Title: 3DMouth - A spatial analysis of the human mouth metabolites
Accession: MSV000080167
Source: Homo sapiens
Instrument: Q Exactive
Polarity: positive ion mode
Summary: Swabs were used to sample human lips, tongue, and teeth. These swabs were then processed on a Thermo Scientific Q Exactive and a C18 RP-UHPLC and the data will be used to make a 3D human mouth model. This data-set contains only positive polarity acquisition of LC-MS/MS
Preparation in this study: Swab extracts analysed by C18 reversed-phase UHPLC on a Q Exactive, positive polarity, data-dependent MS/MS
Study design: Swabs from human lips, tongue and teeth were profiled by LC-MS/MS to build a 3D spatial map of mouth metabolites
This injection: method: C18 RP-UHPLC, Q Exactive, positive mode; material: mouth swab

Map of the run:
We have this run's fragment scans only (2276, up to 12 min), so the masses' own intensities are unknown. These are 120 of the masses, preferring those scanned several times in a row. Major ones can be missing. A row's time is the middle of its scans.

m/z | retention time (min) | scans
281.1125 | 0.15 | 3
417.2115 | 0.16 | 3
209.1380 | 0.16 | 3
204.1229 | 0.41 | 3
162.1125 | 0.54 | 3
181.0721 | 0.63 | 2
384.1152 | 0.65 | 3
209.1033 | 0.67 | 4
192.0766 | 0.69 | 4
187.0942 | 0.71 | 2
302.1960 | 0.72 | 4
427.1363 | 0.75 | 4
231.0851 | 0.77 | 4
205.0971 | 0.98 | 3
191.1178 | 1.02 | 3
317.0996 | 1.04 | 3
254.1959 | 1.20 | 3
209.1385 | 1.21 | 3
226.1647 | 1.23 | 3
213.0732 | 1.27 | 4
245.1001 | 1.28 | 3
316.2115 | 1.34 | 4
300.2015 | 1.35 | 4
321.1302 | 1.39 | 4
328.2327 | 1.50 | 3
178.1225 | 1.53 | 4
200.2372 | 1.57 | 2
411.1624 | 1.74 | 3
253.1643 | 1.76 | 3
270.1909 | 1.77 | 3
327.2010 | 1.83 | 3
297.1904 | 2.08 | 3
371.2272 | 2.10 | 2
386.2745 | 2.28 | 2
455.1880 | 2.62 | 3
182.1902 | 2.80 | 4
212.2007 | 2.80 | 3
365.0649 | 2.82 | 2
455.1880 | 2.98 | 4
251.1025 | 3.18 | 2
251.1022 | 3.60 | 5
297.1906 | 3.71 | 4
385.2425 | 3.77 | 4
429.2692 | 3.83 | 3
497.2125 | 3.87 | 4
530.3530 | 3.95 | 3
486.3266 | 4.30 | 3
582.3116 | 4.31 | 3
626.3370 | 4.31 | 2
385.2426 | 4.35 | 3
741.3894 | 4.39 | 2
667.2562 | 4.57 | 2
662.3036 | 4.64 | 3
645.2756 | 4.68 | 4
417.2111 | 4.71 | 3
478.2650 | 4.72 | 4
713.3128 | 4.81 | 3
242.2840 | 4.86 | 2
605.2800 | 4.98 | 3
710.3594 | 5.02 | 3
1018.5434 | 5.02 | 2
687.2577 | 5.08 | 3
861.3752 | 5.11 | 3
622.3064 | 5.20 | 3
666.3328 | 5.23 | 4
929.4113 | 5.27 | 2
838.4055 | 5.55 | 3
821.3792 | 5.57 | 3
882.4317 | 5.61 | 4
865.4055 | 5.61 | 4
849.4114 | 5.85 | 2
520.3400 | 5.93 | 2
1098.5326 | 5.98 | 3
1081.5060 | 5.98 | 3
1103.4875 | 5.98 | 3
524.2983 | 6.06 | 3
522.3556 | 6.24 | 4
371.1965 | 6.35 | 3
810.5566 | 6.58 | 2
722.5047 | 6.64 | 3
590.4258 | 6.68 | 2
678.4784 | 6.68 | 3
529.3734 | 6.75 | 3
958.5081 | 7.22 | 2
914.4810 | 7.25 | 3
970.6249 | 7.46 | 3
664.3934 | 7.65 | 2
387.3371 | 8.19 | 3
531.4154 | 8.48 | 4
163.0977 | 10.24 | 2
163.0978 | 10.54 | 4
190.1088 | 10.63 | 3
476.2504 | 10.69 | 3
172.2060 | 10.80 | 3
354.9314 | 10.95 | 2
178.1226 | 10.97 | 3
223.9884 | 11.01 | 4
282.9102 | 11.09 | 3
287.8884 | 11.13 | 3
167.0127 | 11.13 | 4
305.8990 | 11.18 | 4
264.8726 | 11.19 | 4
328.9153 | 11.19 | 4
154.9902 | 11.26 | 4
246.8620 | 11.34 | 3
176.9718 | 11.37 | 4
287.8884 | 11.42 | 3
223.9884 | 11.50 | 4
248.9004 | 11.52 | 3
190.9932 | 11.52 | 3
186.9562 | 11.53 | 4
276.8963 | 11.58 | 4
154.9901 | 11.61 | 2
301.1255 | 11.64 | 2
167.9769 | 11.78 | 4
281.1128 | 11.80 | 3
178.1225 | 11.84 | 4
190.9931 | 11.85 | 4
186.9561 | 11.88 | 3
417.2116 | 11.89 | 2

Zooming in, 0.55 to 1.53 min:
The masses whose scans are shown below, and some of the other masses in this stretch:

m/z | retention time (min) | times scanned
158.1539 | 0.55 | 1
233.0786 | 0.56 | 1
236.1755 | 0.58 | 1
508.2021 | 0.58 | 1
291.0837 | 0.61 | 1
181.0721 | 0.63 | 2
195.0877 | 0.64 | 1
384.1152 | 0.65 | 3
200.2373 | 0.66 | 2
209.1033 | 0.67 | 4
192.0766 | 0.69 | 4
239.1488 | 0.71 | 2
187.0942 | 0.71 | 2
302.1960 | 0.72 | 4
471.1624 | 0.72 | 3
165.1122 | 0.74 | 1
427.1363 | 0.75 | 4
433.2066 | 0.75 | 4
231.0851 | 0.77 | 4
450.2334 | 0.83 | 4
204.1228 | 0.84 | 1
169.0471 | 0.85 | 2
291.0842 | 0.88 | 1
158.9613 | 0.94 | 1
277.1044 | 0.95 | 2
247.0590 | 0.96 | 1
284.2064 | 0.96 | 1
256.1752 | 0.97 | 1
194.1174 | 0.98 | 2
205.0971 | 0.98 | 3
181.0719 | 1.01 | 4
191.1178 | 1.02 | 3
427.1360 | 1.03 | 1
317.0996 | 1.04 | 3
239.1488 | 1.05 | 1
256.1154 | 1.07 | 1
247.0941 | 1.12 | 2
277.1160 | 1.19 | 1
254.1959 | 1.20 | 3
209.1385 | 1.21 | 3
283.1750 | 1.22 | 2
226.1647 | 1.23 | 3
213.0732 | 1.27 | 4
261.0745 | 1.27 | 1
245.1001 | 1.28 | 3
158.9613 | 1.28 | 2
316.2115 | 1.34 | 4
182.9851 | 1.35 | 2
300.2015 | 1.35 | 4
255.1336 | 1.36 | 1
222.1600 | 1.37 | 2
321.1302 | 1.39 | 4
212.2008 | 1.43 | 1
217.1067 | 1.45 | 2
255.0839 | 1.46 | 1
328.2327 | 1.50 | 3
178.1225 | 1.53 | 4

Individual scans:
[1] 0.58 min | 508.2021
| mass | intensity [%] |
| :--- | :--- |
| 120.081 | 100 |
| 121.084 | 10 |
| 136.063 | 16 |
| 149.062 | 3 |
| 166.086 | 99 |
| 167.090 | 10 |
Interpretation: Tentative composition C21H34NO13+. This ion alone may not settle the call. Estimated probability 0.62.
Annotated peaks: 120.081 C8H10N+ | 166.086 C9H12NO2+

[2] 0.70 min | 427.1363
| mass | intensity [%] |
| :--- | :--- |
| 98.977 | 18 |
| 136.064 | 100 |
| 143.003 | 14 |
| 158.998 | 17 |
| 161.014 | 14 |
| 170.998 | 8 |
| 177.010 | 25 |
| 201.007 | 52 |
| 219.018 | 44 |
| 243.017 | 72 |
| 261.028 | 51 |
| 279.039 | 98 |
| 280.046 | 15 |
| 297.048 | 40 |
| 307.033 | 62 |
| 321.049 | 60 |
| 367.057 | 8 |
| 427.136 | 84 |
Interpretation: Tentative composition C18H28KO9+. This ion alone may not settle the call. Some main peaks are unassigned, so the spectrum may be mixed.

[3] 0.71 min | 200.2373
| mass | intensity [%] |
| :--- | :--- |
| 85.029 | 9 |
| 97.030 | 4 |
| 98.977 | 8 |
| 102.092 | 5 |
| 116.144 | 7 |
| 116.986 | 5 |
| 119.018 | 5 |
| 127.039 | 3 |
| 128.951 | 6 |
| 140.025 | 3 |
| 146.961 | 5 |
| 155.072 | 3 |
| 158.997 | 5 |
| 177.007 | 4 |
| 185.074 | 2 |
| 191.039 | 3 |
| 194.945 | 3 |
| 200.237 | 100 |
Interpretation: Tentative composition C13H30N+.

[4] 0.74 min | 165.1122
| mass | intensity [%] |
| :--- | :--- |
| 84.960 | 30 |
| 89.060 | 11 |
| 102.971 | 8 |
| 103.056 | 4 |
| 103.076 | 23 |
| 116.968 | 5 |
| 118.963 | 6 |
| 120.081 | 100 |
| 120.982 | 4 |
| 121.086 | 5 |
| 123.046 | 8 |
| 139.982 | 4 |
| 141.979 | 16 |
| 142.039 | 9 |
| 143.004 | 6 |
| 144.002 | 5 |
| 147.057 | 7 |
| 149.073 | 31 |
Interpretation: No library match. No confident formula. Fragments with one fitting formula: 120.081 C8H10N+, 103.076 C5H11O2+, 89.060 C4H9O2+. Possible markers: 120.081 (phenylalanine immonium).

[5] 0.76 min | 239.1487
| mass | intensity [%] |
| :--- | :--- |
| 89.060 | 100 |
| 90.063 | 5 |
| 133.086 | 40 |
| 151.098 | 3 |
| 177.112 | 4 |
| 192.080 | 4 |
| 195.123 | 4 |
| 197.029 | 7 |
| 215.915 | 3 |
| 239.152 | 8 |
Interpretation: [M+H]+ of C10H22O6, probably pentaethylene glycol, OCCOCCOCCOCCOCCO. Estimated probability 0.82. Likely class: Organooxygen compounds.
Possible structures for C10H22O6 [M+H]+ (probability): pentaethylene glycol, OCCOCCOCCOCCOCCO: 0.82 | none of these: 0.18
Annotated peaks: 89.060 C4H9O2+ | 177.112 C8H17O4+ loss of C2H6O2 | 239.152 precursor

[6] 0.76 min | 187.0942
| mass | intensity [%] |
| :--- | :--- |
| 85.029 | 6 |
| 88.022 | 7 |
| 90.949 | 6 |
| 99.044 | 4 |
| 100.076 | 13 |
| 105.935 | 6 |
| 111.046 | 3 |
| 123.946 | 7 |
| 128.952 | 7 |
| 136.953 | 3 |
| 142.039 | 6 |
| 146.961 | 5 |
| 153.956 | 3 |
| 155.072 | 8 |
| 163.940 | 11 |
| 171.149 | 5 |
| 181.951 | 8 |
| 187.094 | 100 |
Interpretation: Reads as inorganic or metal-containing ion. A better scan would help confirm this. Estimated probability 0.78.

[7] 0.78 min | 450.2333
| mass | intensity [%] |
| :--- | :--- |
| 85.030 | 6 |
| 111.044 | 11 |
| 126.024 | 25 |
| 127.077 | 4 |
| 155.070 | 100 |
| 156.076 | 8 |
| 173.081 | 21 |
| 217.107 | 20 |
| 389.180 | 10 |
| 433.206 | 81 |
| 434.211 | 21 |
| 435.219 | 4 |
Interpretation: [M+NH4]+ of C20H32O10, probably 1,4,7,14,17,20-hexaoxacyclohexacosane-8,13,21,26-tetrone, O=C1CCCCC(=O)OCCOCCOC(=O)CCCCC(=O)OCCOCCO1. Estimated probability 0.73.
Possible structures for C20H32O10 [M+NH4]+ (probability): 1,4,7,14,17,20-hexaoxacyclohexacosane-8,13,21,26-tetrone, O=C1CCCCC(=O)OCCOCCOC(=O)CCCCC(=O)OCCOCCO1: 0.73 | none of these: 0.27
Annotated peaks: 111.044 C6H7O2+ | 217.107 C10H17O5+ | 389.180 C18H29O9+ loss of C2H7NO | 433.206 C20H33O10+ loss of NH3

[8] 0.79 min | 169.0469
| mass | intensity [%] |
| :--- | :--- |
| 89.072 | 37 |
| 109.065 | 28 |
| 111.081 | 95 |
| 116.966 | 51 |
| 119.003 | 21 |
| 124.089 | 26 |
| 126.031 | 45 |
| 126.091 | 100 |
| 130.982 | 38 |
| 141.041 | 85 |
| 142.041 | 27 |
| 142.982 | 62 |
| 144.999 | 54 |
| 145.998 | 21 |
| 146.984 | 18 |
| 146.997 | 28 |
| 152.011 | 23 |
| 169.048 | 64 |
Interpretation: Tentative composition C6H10NaO4+. A better scan would help confirm this. Some main peaks are unassigned, so the spectrum may be mixed.

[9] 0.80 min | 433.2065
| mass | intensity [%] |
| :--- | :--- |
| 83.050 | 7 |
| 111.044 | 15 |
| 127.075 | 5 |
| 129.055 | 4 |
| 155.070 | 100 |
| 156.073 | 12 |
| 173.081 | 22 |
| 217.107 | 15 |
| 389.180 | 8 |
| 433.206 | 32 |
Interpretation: Tentatively 1,4,7,14,17,20-hexaoxacyclohexacosane-8,13,21,26-tetrone, O=C1CCCCC(=O)OCCOCCOC(=O)CCCCC(=O)OCCOCCO1 (C20H32O10, [M+H]+). Estimated probability 0.67.
Possible structures for C20H32O10 [M+H]+ (probability): 1,4,7,14,17,20-hexaoxacyclohexacosane-8,13,21,26-tetrone, O=C1CCCCC(=O)OCCOCCOC(=O)CCCCC(=O)OCCOCCO1: 0.67 | none of these: 0.33
Annotated peaks: 83.050 C5H7O+ | 111.044 C6H7O2+ | 127.075 C7H11O2+ | 129.055 C6H9O3+ | 217.107 C10H17O5+ | 389.180 C18H29O9+ loss of C2H4O | 433.206 precursor

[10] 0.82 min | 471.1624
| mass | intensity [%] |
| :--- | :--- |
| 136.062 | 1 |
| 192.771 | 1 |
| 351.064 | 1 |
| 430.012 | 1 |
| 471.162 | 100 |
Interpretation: Tentative composition C20H32KO10+. This ion alone may not settle the call.

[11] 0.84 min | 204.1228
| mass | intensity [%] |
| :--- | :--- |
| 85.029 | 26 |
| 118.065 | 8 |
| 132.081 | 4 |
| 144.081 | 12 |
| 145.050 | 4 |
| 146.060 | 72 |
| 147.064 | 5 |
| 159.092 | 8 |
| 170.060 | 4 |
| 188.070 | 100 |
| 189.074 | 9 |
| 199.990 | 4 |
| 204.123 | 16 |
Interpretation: The ion is C9H18NO4+. Some main peaks are unassigned, so the spectrum may be mixed.

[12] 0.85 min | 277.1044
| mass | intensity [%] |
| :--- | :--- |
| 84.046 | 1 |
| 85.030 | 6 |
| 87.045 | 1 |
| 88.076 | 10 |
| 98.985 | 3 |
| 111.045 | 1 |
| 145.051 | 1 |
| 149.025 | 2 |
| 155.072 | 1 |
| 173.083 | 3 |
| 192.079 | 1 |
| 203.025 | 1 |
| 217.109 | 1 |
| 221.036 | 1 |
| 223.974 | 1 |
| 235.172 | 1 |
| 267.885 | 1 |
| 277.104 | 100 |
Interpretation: Tentative composition C10H22KO6+. This ion alone may not settle the call.

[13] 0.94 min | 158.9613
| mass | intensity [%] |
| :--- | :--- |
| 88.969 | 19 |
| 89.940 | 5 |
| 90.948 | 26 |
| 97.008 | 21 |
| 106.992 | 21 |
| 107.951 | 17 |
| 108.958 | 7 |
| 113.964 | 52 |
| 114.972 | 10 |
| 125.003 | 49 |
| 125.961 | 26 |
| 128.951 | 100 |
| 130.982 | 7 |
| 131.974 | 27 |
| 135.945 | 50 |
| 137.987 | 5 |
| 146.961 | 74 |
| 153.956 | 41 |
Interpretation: Reads as salt cluster ion. Estimated probability 0.80.

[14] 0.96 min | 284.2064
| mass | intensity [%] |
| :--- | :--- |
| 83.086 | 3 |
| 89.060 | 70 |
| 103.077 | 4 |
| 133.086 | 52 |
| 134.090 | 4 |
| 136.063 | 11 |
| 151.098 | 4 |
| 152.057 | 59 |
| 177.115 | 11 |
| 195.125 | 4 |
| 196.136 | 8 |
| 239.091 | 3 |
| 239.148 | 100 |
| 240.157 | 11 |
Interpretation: Tentative composition C12H30NO6+. Estimated probability 0.58.
Annotated peaks: 89.060 C4H9O2+ | 151.098 C6H15O4+ | 152.057 C4H10NO5+ | 239.148 C10H23O6+ loss of C2H7N

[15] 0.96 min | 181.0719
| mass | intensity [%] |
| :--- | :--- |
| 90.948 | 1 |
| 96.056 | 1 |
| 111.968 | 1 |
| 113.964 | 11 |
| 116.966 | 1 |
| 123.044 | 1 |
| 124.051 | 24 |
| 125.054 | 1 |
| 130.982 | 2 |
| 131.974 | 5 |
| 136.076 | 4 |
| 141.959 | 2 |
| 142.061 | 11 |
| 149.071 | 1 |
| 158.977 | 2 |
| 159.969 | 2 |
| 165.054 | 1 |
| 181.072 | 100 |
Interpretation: [M+H]+ of C7H8N4O2, probably Theophylline, Cn1c(=O)c2[nH]cnc2n(C)c1=O. Estimated probability 0.81.
Possible structures for C7H8N4O2 [M+H]+ (probability): Theophylline, Cn1c(=O)c2[nH]cnc2n(C)c1=O: 0.81 | Paraxanthine, Cn1c(O)nc2ncn(C)c2c1=O: 0.07 | none of these: 0.12
Annotated peaks: 124.051 C5H6N3O+ loss of C2H3NO | 136.076 C6H8N4+• | 142.061 C5H8N3O2+ loss of C2HN | 181.072 precursor

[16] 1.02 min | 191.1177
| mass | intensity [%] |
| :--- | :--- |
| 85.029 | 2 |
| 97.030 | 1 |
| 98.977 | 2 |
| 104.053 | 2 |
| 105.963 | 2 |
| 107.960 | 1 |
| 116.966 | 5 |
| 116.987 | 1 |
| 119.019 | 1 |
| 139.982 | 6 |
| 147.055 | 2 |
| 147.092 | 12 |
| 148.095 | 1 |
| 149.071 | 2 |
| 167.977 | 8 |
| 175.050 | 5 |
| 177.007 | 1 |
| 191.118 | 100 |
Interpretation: Tentative composition C11H15N2O+. A better scan would help confirm this.

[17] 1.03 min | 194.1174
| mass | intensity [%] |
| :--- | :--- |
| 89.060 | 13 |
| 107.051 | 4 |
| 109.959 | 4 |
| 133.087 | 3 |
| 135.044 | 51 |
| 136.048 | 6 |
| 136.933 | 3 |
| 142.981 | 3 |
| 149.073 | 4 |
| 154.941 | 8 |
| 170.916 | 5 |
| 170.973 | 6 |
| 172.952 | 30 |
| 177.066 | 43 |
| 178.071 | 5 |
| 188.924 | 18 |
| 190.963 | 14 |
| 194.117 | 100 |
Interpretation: The ion is C11H16NO2+.

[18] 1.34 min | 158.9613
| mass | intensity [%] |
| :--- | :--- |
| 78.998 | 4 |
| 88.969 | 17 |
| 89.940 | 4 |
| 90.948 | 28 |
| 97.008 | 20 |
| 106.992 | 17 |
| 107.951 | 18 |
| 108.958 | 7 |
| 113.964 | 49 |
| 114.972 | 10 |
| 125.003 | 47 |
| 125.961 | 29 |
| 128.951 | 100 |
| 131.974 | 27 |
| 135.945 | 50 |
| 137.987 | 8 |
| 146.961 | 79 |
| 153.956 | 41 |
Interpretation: Reads as salt cluster ion. Estimated probability 0.80.

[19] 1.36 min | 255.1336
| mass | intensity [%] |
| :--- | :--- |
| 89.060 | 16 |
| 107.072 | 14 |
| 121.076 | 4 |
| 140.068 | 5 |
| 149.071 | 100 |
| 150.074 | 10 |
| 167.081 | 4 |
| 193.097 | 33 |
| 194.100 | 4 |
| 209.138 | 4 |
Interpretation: [M+H]+ of C12H18N2O4; a weak lead is Cc1ccc(NC(=O)OCCOCCO)cc1N or something close to it. Estimated probability 0.51. Likely class: Benzene and substituted derivatives.
Possible structures for C12H18N2O4 [M+H]+ (probability): Cc1ccc(NC(=O)OCCOCCO)cc1N: 0.39 | Cc1ccc(N)cc1NC(=O)OCCOCCO: 0.21 | Cc1c(N)cccc1NC(=O)OCCOCCO: 0.15 | none of these: 0.25
Annotated peaks: 89.060 C4H9O2+ | 121.076 C7H9N2+ | 149.071 C8H9N2O+ | 167.081 C8H11N2O2+ loss of C4H8O2 | 193.097 C10H13N2O2+ loss of C2H6O2

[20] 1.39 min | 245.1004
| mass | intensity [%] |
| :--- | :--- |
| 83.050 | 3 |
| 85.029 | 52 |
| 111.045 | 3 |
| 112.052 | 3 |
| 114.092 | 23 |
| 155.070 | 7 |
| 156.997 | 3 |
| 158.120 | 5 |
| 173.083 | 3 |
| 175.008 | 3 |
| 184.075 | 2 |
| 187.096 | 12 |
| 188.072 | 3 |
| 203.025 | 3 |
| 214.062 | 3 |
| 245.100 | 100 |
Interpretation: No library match. Ranked ion formulas (unconfirmed): C10H14N4NaO2+ 0.11. Fragments with one fitting formula: 114.092 C6H12NO+.

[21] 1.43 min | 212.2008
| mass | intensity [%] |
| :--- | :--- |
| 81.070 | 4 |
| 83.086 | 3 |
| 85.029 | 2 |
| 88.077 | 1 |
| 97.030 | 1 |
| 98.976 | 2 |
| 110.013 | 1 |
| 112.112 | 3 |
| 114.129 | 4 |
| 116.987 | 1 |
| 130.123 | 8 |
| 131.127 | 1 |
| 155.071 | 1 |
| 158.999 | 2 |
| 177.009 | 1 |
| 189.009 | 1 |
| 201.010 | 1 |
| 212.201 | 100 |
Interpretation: C13H26NO+; most likely C13H25NO as [M+H]+. No structure assigned. Estimated probability 0.87.
Possible structures for C13H25NO [M+H]+ (probability): N-cyclohexyl-N,4-dimethylpentanamide, CC(C)CCC(=O)N(C)C1CCCCC1: 0.11 | none of these: 0.89
Annotated peaks: 81.070 C6H9+ | 83.086 C6H11+ | 112.112 C7H14N+ | 130.123 C7H16NO+ loss of C6H10 | 212.201 precursor

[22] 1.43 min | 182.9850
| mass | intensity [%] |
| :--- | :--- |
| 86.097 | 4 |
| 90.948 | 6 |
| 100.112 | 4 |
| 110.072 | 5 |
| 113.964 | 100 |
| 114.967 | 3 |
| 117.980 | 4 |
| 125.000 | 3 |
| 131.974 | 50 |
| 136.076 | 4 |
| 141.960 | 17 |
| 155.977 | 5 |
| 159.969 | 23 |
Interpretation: Reads as inorganic or metal-containing ion. Estimated probability 0.80.

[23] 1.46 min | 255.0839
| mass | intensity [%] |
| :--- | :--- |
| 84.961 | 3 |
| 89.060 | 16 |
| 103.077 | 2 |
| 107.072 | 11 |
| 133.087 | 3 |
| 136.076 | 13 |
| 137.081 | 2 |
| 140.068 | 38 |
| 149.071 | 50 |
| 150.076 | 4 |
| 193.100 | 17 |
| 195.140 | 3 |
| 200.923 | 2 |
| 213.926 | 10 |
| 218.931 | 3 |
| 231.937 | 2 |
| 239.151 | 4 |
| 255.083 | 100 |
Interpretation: Tentative composition C10H16NaO6+. This ion alone may not settle the call. Some main peaks are unassigned, so the spectrum may be mixed.

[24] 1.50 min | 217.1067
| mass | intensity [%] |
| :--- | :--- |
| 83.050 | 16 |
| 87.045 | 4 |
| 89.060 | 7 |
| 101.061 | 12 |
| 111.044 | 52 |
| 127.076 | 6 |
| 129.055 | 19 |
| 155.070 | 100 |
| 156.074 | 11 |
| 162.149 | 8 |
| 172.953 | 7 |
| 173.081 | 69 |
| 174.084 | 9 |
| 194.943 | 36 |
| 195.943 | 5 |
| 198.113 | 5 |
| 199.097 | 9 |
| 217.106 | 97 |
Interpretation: Tentatively Lactone G (AA-DEG), O=C1CCCCC(=O)OCCOCCO1 (C10H16O5, [M+H]+). Estimated probability 0.62.
Possible structures for C10H16O5 [M+H]+ (probability): Lactone G (AA-DEG), O=C1CCCCC(=O)OCCOCCO1: 0.62 | none of these: 0.38
Annotated peaks: 83.050 C5H7O+ | 89.060 C4H9O2+ | 111.044 C6H7O2+ | 127.076 C7H11O2+ loss of C3H6O3 | 129.055 C6H9O3+ loss of C4H8O2 | 199.097 C10H15O4+ loss of H2O | 217.106 precursor

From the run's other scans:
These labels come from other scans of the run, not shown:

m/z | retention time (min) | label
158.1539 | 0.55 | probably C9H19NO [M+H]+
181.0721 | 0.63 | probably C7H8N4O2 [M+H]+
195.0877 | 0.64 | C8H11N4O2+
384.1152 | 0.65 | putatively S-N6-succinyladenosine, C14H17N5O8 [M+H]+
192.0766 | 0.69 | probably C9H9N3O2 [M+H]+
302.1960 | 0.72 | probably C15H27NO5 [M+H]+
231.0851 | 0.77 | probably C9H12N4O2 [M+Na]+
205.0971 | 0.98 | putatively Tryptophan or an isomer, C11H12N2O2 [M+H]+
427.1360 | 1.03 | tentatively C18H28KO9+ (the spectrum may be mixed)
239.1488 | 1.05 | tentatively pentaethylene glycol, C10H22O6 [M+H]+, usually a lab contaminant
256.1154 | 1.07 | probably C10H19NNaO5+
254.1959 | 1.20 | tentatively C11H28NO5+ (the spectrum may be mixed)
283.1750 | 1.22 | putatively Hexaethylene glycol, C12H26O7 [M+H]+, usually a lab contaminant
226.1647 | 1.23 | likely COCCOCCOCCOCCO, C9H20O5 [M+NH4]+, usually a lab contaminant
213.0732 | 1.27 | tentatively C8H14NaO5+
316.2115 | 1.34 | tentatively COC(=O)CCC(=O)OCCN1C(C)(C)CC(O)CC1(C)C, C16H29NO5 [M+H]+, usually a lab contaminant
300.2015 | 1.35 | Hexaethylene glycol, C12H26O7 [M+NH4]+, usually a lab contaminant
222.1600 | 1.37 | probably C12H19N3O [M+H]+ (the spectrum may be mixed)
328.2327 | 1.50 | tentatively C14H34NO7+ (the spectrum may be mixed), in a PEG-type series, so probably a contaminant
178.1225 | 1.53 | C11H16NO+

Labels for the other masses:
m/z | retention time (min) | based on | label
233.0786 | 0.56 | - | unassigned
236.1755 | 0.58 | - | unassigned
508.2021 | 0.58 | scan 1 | tentatively C21H34NO13+
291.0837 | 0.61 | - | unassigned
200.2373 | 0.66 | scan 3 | tentatively C13H30N+
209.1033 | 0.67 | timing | probably [M+NH4]+ of the molecule that gives 192.0766 (C9H9N3O2)
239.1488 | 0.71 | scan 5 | likely pentaethylene glycol, C10H22O6 [M+H]+, usually a lab contaminant
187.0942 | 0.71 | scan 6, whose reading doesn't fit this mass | unassigned
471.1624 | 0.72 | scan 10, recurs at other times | tentatively C20H32KO10+ (perhaps background, or a peak's tail)
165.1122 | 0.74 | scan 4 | unassigned
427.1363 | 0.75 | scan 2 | tentatively C18H28KO9+ (the spectrum may be mixed)
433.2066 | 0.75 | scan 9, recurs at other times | tentatively 1,4,7,14,17,20-hexaoxacyclohexacosane-8,13,21,26-tetrone, C20H32O10 [M+H]+, usually a lab contaminant (perhaps background, or a peak's tail)
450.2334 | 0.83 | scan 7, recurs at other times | likely 1,4,7,14,17,20-hexaoxacyclohexacosane-8,13,21,26-tetrone, C20H32O10 [M+NH4]+, usually a lab contaminant (perhaps background, or a peak's tail)
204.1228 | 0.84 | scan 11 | probably C9H18NO4+ (the spectrum may be mixed)
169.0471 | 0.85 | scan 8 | tentatively C6H10NaO4+ (the spectrum may be mixed)
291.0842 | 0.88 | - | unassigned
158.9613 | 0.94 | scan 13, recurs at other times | probably a salt cluster ion (perhaps background, or a peak's tail)
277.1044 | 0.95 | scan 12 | tentatively C10H22KO6+
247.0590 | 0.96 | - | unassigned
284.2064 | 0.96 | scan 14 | tentatively C12H30NO6+
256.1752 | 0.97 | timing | probably [M+NH4]+ of the molecule that gives 239.1488 (tentatively pentaethylene glycol), usually a lab contaminant
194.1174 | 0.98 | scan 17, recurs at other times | probably C11H16NO2+ (perhaps background, or a peak's tail)
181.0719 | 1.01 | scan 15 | likely Theophylline, C7H8N4O2 [M+H]+
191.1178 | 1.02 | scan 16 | tentatively C11H15N2O+
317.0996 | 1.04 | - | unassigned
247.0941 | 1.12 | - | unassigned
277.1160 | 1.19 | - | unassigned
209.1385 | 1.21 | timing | probably [M+H]+ of the molecule that gives 226.1647 (likely COCCOCCOCCOCCO), usually a lab contaminant
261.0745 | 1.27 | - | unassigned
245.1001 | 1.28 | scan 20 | unassigned
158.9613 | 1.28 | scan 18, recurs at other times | probably a salt cluster ion (perhaps background, or a peak's tail)
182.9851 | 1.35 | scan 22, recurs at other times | probably an inorganic or metal-containing ion (perhaps background, or a peak's tail)
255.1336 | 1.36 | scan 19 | tentatively Cc1ccc(NC(=O)OCCOCCO)cc1N or an isomer, C12H18N2O4 [M+H]+
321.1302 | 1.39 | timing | probably [M+K]+ of the molecule that gives 300.2015 (Hexaethylene glycol), usually a lab contaminant
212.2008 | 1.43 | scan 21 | probably C13H25NO [M+H]+
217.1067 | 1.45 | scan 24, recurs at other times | tentatively Lactone G (AA-DEG), C10H16O5 [M+H]+, usually a lab contaminant (perhaps background, or a peak's tail)
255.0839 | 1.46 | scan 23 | tentatively C10H16NaO6+ (the spectrum may be mixed)

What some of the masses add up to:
- At 0.69 min, 2 masses probably come from one molecule, C9H9N3O2: 192.0766 [M+H]+ and 209.1033 [M+NH4]+.
- At 1.05 min, 2 masses probably come from one molecule, tentatively pentaethylene glycol (C10H22O6), usually a lab contaminant: 239.1488 [M+H]+ and 256.1752 [M+NH4]+.
- At 1.23 min, 2 masses probably come from one molecule, likely COCCOCCOCCOCCO (C9H20O5), usually a lab contaminant: 226.1647 [M+NH4]+ and 209.1385 [M+H]+.
- At 1.35 min, 2 masses probably come from one molecule, Hexaethylene glycol (C12H26O7), usually a lab contaminant: 300.2015 [M+NH4]+ and 321.1302 [M+K]+.